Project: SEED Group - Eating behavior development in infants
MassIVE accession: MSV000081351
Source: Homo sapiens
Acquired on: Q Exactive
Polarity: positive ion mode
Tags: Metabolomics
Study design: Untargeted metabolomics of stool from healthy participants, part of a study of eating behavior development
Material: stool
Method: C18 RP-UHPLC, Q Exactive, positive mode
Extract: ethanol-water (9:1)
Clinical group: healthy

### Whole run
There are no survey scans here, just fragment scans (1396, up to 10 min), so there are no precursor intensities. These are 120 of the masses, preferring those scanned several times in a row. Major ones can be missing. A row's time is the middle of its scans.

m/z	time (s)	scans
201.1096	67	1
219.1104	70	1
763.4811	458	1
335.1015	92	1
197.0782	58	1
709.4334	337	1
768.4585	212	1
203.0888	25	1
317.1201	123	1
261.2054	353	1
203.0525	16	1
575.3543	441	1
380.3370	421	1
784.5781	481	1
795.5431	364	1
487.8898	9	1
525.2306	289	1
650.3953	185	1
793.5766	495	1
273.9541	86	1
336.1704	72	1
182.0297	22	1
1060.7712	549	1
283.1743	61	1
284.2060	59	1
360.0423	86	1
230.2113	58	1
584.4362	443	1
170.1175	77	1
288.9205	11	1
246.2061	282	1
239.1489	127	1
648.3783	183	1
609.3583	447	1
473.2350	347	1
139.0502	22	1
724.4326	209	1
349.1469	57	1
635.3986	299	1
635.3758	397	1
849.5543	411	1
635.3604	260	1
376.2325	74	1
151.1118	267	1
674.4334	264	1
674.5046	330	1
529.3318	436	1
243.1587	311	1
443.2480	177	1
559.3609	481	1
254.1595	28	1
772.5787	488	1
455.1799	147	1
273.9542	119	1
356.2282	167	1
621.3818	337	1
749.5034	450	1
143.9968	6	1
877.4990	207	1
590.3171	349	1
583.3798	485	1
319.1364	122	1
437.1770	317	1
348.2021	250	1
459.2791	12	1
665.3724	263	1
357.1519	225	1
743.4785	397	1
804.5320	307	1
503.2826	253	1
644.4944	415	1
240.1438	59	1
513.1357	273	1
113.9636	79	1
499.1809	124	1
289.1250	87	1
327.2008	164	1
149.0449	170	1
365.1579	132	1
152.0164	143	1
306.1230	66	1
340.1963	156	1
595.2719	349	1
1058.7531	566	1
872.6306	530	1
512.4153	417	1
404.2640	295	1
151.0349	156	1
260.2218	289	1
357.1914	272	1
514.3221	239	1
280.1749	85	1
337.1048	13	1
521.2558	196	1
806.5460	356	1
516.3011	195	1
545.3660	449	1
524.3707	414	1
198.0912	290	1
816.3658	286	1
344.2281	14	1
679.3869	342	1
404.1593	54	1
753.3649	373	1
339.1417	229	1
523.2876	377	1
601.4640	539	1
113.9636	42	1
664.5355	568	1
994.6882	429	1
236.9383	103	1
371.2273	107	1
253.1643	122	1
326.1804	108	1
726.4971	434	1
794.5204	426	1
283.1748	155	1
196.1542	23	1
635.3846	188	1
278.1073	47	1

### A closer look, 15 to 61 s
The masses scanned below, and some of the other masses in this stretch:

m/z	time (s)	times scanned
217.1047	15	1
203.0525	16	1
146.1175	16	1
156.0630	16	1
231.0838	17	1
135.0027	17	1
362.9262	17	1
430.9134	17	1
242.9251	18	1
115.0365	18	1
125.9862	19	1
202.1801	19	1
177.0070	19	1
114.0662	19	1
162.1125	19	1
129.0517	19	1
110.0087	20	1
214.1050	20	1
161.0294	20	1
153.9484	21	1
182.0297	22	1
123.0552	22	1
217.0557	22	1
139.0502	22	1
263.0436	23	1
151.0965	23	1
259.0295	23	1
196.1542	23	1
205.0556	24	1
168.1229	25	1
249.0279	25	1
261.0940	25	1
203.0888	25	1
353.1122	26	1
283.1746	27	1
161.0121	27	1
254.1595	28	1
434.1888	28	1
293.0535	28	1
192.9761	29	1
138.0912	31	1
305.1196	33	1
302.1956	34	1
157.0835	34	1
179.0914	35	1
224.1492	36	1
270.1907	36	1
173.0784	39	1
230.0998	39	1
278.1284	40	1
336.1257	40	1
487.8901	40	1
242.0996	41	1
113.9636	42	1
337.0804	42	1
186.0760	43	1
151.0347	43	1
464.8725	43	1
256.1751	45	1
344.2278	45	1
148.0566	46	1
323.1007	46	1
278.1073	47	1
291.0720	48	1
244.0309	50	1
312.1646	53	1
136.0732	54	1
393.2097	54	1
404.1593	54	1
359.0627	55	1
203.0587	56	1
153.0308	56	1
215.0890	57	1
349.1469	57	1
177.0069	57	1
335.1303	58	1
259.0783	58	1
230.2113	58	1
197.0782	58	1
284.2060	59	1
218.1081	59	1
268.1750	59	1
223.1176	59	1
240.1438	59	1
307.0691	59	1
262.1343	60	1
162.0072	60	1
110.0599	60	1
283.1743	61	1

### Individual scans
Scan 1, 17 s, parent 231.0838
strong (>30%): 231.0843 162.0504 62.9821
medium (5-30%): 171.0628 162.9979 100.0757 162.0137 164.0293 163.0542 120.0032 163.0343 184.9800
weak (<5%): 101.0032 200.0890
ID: Tentative composition C8H16NaO6+. Another ion of the same compound would help confirm this.

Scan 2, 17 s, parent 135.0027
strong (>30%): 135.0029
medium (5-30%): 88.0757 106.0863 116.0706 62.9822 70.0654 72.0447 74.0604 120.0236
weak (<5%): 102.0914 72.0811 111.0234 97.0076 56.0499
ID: No confident match or formula.

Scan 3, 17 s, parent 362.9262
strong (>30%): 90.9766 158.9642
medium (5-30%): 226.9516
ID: Likely salt cluster ion. (p = 0.94)

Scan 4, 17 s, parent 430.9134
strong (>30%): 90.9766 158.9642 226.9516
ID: Likely salt cluster ion. (p = 0.84)

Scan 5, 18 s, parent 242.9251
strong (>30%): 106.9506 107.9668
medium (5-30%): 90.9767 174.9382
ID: Likely inorganic or metal-containing ion. (p = 0.80)

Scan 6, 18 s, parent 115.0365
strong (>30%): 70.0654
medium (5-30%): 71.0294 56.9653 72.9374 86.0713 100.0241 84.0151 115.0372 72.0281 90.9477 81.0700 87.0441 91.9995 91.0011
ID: Unassigned.

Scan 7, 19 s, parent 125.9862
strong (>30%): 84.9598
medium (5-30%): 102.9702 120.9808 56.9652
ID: Reads as calcium adduct ion (CaC3H4NO2+). (p = 0.65)

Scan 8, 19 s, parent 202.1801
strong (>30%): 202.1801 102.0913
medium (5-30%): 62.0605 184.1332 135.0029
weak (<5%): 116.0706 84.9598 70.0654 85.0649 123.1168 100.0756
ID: Composition C11H24NO2+; not identified further. This scan alone may not settle the call. (p = 0.98).
Peaks: 202.1801 precursor; 123.1168 C9H15+; 116.0706 C5H10NO2+ (loss of C6H14); 102.0913 C5H12NO+; 100.0756 C5H10NO+; 85.0649 C5H9O+; 70.0654 C4H8N+; 62.0605 C2H8NO+
Chance of each structure for C11H23NO2 [M+H]+: 4-Hydroxy-1-(2-hydroxyethyl)-2,2,6,6-tetramethylpiperidine, CC1(C)CC(O)CC(C)(C)N1CCO 17%; none of these 83%

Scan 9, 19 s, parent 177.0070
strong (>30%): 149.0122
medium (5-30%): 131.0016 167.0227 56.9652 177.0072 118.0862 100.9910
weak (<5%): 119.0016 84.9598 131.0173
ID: Reads as calcium adduct ion (CaC4H9O5+). (p = 0.97)

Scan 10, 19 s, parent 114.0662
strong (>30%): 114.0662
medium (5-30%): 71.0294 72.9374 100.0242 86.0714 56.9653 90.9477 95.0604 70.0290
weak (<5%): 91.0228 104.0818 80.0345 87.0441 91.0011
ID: Tentative composition C4H8N3O+.

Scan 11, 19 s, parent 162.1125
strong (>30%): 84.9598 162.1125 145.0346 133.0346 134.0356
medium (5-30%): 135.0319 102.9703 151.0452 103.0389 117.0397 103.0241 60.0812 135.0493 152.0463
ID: Composition C7H16NO3+; not identified further. Some main peaks are unassigned, so the spectrum may be mixed.

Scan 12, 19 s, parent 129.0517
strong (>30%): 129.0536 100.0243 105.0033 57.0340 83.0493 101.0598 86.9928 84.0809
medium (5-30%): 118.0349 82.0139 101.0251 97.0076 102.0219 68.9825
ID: Unassigned.

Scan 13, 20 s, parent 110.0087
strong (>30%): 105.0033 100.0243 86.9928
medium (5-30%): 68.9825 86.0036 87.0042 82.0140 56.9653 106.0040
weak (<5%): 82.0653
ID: Reads as magnesium adduct ion (MgC3H4NO2+). (p = 0.82)

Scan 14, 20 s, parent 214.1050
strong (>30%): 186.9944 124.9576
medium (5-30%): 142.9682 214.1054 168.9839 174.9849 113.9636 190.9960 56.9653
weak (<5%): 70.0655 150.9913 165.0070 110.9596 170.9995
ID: Composition C8H17NNaO4+; not identified further. Another ion of the same compound would help confirm this. Some main peaks are unassigned, so the spectrum may be mixed.

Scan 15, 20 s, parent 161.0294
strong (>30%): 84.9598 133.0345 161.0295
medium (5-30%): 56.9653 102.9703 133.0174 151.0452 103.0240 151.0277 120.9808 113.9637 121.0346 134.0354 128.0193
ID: Likely inorganic or metal-containing ion. This scan alone may not settle the call. (p = 0.78)

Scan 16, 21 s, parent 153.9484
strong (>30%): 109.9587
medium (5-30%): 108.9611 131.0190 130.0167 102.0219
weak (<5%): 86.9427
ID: Likely inorganic or metal-containing ion. (p = 0.80)

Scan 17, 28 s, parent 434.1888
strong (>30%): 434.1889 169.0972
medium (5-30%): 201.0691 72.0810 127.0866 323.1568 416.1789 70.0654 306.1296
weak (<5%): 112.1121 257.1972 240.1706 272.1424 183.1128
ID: C17H32N5O4S2+; most likely C17H31N5O4S2 as [M+H]+. No structure assigned. (p = 0.87).
Peaks: 434.1889 precursor; 416.1789 C17H30N5O3S2+ (loss of H2O); 323.1568 C12H27N4O2S2+; 306.1296 C12H24N3O2S2+; 272.1424 C12H22N3O2S+; 257.1972 C12H25N4O2+; 240.1706 C12H22N3O2+; 183.1128 C9H15N2O2+; 169.0972 C8H13N2O2+; 127.0866 C6H11N2O+; 112.1121 C7H14N+; 72.0810 C4H10N+; 70.0654 C4H8N+

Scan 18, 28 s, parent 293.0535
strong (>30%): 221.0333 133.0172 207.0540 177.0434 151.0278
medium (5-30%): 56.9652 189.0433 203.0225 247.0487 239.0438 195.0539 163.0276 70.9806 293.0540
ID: Reads as calcium adduct ion (CaC9H17O8+). (p = 0.76)

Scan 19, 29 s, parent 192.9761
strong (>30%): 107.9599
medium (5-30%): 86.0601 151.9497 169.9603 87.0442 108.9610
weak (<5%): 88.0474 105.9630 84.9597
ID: Likely inorganic or metal-containing ion. (p = 0.80)

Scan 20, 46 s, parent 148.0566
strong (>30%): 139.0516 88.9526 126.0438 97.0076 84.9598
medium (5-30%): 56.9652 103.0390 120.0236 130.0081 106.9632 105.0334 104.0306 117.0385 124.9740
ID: Unassigned.

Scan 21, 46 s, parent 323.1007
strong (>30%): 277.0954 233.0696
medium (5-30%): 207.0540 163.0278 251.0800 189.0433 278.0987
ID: Likely metal adduct ion. (p = 0.51)

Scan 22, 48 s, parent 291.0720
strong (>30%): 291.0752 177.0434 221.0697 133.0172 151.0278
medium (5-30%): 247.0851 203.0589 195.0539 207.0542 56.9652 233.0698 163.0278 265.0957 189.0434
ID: Reads as calcium adduct ion (CaC8H20O7Na+). (p = 0.58)

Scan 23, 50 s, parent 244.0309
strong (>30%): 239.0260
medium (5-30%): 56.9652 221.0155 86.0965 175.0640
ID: Reads as calcium adduct ion (CaC8H14NO3S+). (p = 0.66)

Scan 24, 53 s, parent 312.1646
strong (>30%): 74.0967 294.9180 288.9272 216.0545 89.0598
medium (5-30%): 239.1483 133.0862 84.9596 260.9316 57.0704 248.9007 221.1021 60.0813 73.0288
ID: Neutral losses: C3H9NO2 to 221.1021. By mass alone: 89.0598 C4H9O2+, 74.0967 C4H12N+, 73.0288 C3H5O2+, 60.0813 C3H10N+, 57.0704 C4H9+.

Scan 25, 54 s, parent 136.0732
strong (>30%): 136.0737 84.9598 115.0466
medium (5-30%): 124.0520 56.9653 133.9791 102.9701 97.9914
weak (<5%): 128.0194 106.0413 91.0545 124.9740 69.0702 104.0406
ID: Composition C6H11NNaO+; not identified further. Another ion of the same compound would help confirm this. Some main peaks are unassigned, so the spectrum may be mixed.

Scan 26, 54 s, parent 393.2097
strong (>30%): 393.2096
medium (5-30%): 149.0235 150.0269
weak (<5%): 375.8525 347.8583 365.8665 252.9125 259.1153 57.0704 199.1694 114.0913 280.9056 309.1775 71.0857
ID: Tentative composition C16H34NaO9+. Another ion of the same compound would help confirm this.

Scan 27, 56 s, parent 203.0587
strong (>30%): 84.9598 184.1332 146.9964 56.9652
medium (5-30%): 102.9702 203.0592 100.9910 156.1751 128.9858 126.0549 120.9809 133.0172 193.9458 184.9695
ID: Reads as calcium adduct ion (CaC7H15O4+). (p = 0.57)

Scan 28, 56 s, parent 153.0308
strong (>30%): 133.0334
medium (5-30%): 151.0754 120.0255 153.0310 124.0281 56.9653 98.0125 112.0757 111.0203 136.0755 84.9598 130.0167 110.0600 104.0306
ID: Neutral losses: C2H2O to 111.0203.

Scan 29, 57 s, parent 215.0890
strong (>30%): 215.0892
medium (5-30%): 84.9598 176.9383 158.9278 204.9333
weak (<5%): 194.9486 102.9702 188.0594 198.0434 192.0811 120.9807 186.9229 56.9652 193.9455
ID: Likely inorganic or metal-containing ion. (p = 0.80)

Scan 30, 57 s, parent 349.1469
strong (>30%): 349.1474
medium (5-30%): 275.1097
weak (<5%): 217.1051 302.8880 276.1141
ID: Neutral losses: C5H8O4 to 217.1051. Ranked ion formulas (unconfirmed): C13H26NaO9+, score 0.26; C19H25O4S+, score 0.18.

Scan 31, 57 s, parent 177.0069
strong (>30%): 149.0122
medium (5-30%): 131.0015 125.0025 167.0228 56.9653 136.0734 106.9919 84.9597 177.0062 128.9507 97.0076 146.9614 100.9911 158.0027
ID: Reads as calcium adduct ion (CaC5H8NO2Na+). (p = 0.93)

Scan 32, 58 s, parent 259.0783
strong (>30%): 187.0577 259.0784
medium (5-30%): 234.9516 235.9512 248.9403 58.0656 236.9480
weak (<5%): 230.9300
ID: By mass alone: 58.0656 C3H8N+. Ranked ion formulas (unconfirmed): C15H15O2S+, score 0.13.

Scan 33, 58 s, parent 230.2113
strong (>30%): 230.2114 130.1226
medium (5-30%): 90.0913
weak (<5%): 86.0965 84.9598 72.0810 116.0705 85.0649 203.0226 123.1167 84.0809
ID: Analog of 4-Hydroxy-1-(2-hydroxyethyl)-2,2,6,6-tetramethylpiperidine (CC1(C)CC(O)CC(C)(C)N1CCO); mass difference +28.0313, +C2H4. Likely C13H27NO2, observed as [M+H]+. The formula is firmer than the structure.
Peaks: 230.2114 precursor; 130.1226 C7H16NO+; 123.1167 C9H15+; 90.0913 C4H12NO+; 86.0965 C5H12N+; 85.0649 C5H9O+; 84.0809 C5H10N+; 72.0810 C4H10N+

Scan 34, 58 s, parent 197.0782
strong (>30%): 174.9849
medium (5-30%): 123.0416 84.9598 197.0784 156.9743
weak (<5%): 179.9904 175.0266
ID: Tentative composition C8H14NaO4+. The call may need more than this one scan. Some main peaks are unassigned, so the spectrum may be mixed.

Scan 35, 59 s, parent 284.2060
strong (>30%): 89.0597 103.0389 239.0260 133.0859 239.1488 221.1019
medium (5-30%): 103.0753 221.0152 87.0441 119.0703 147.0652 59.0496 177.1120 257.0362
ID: C12H30NO6+; most likely C12H26O6 as [M+NH4]+. No structure assigned. (p = 0.72).
Peaks: 239.1488 C10H23O6+ (loss of C2H7N); 147.0652 C6H11O4+; 119.0703 C5H11O3+; 103.0753 C5H11O2+; 103.0389 C4H7O3+; 89.0597 C4H9O2+; 87.0441 C4H7O2+; 59.0496 C3H7O+

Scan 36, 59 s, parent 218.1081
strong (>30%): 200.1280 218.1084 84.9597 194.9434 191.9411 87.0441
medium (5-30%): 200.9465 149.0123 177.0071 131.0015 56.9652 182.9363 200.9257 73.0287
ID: Unknown.

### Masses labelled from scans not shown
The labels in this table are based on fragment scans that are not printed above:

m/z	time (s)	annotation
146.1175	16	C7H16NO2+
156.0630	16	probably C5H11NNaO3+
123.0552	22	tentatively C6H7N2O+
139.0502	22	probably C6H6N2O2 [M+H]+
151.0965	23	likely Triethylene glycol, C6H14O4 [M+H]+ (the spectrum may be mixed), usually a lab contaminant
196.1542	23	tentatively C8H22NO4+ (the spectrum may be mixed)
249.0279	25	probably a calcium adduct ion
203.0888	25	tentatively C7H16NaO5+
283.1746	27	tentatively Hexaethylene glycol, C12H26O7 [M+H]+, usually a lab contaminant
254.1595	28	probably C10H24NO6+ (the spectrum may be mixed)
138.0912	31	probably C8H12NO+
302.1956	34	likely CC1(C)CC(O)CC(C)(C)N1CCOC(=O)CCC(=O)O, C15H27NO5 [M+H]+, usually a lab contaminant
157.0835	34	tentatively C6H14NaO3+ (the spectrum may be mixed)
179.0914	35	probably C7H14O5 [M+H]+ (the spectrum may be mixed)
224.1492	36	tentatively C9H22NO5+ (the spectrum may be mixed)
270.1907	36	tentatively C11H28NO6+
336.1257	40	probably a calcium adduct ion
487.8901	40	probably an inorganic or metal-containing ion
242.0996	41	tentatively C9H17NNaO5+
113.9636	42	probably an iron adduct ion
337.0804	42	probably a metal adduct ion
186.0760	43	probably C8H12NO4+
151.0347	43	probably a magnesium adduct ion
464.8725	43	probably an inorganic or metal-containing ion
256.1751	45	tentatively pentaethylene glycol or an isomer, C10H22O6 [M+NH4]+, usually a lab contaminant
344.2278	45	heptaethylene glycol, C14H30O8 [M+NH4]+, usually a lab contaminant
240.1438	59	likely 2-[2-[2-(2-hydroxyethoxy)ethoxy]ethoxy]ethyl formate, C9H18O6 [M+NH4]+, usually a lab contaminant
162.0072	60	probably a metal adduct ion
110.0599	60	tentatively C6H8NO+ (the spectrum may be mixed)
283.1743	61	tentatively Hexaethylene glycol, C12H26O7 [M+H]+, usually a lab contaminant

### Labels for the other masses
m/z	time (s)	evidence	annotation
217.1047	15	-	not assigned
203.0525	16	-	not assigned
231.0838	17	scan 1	tentatively C8H16NaO6+
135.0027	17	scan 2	not assigned
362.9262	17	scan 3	probably a salt cluster ion
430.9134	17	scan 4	probably a salt cluster ion
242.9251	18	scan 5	probably an inorganic or metal-containing ion
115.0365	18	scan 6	not assigned
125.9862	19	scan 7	probably a calcium adduct ion
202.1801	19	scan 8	probably C11H24NO2+
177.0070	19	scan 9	probably a calcium adduct ion
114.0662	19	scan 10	tentatively C4H8N3O+
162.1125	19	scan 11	probably C7H16NO3+ (the spectrum may be mixed)
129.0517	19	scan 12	not assigned
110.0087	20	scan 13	probably a magnesium adduct ion
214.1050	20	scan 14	probably C8H17NNaO4+ (the spectrum may be mixed)
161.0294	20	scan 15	probably an inorganic or metal-containing ion
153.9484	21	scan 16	probably an inorganic or metal-containing ion
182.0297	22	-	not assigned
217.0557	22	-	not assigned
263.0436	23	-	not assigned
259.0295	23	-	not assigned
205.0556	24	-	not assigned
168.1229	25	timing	probably [M+NH4]+ of the molecule that gives 151.0965 (likely Triethylene glycol), usually a lab contaminant
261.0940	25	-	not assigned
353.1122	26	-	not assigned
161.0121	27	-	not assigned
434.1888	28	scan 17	probably C17H31N5O4S2 [M+H]+
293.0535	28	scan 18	probably a calcium adduct ion
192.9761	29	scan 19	probably an inorganic or metal-containing ion
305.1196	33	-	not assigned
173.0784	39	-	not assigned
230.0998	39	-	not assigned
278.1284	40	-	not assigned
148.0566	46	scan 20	not assigned
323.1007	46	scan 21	probably a metal adduct ion
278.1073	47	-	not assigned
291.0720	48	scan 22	probably a calcium adduct ion
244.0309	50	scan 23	probably a calcium adduct ion
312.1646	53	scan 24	not assigned
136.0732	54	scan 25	probably C6H11NNaO+ (the spectrum may be mixed)
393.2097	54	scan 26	tentatively C16H34NaO9+
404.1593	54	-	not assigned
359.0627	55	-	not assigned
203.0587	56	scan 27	probably a calcium adduct ion
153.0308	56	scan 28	not assigned
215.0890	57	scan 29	probably an inorganic or metal-containing ion
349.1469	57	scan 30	not assigned
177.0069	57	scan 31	probably a calcium adduct ion
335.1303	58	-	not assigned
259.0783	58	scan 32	not assigned
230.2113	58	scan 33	probably C13H27NO2 [M+H]+
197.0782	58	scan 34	tentatively C8H14NaO4+ (the spectrum may be mixed)
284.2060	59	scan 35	probably C12H26O6 [M+NH4]+
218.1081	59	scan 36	not assigned
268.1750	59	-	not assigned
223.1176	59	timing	probably [M+H]+ of the molecule that gives 240.1438 (C9H18O6), usually a lab contaminant
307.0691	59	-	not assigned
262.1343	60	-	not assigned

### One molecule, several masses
- At 23 s, 2 masses probably come from one molecule, likely Triethylene glycol (C6H14O4), usually a lab contaminant: 151.0965 [M+H]+ and 168.1229 [M+NH4]+.
- At 59 s, 2 masses probably come from one molecule, likely 2-[2-[2-(2-hydroxyethoxy)ethoxy]ethoxy]ethyl formate (C9H18O6), usually a lab contaminant: 240.1438 [M+NH4]+ and 223.1176 [M+H]+.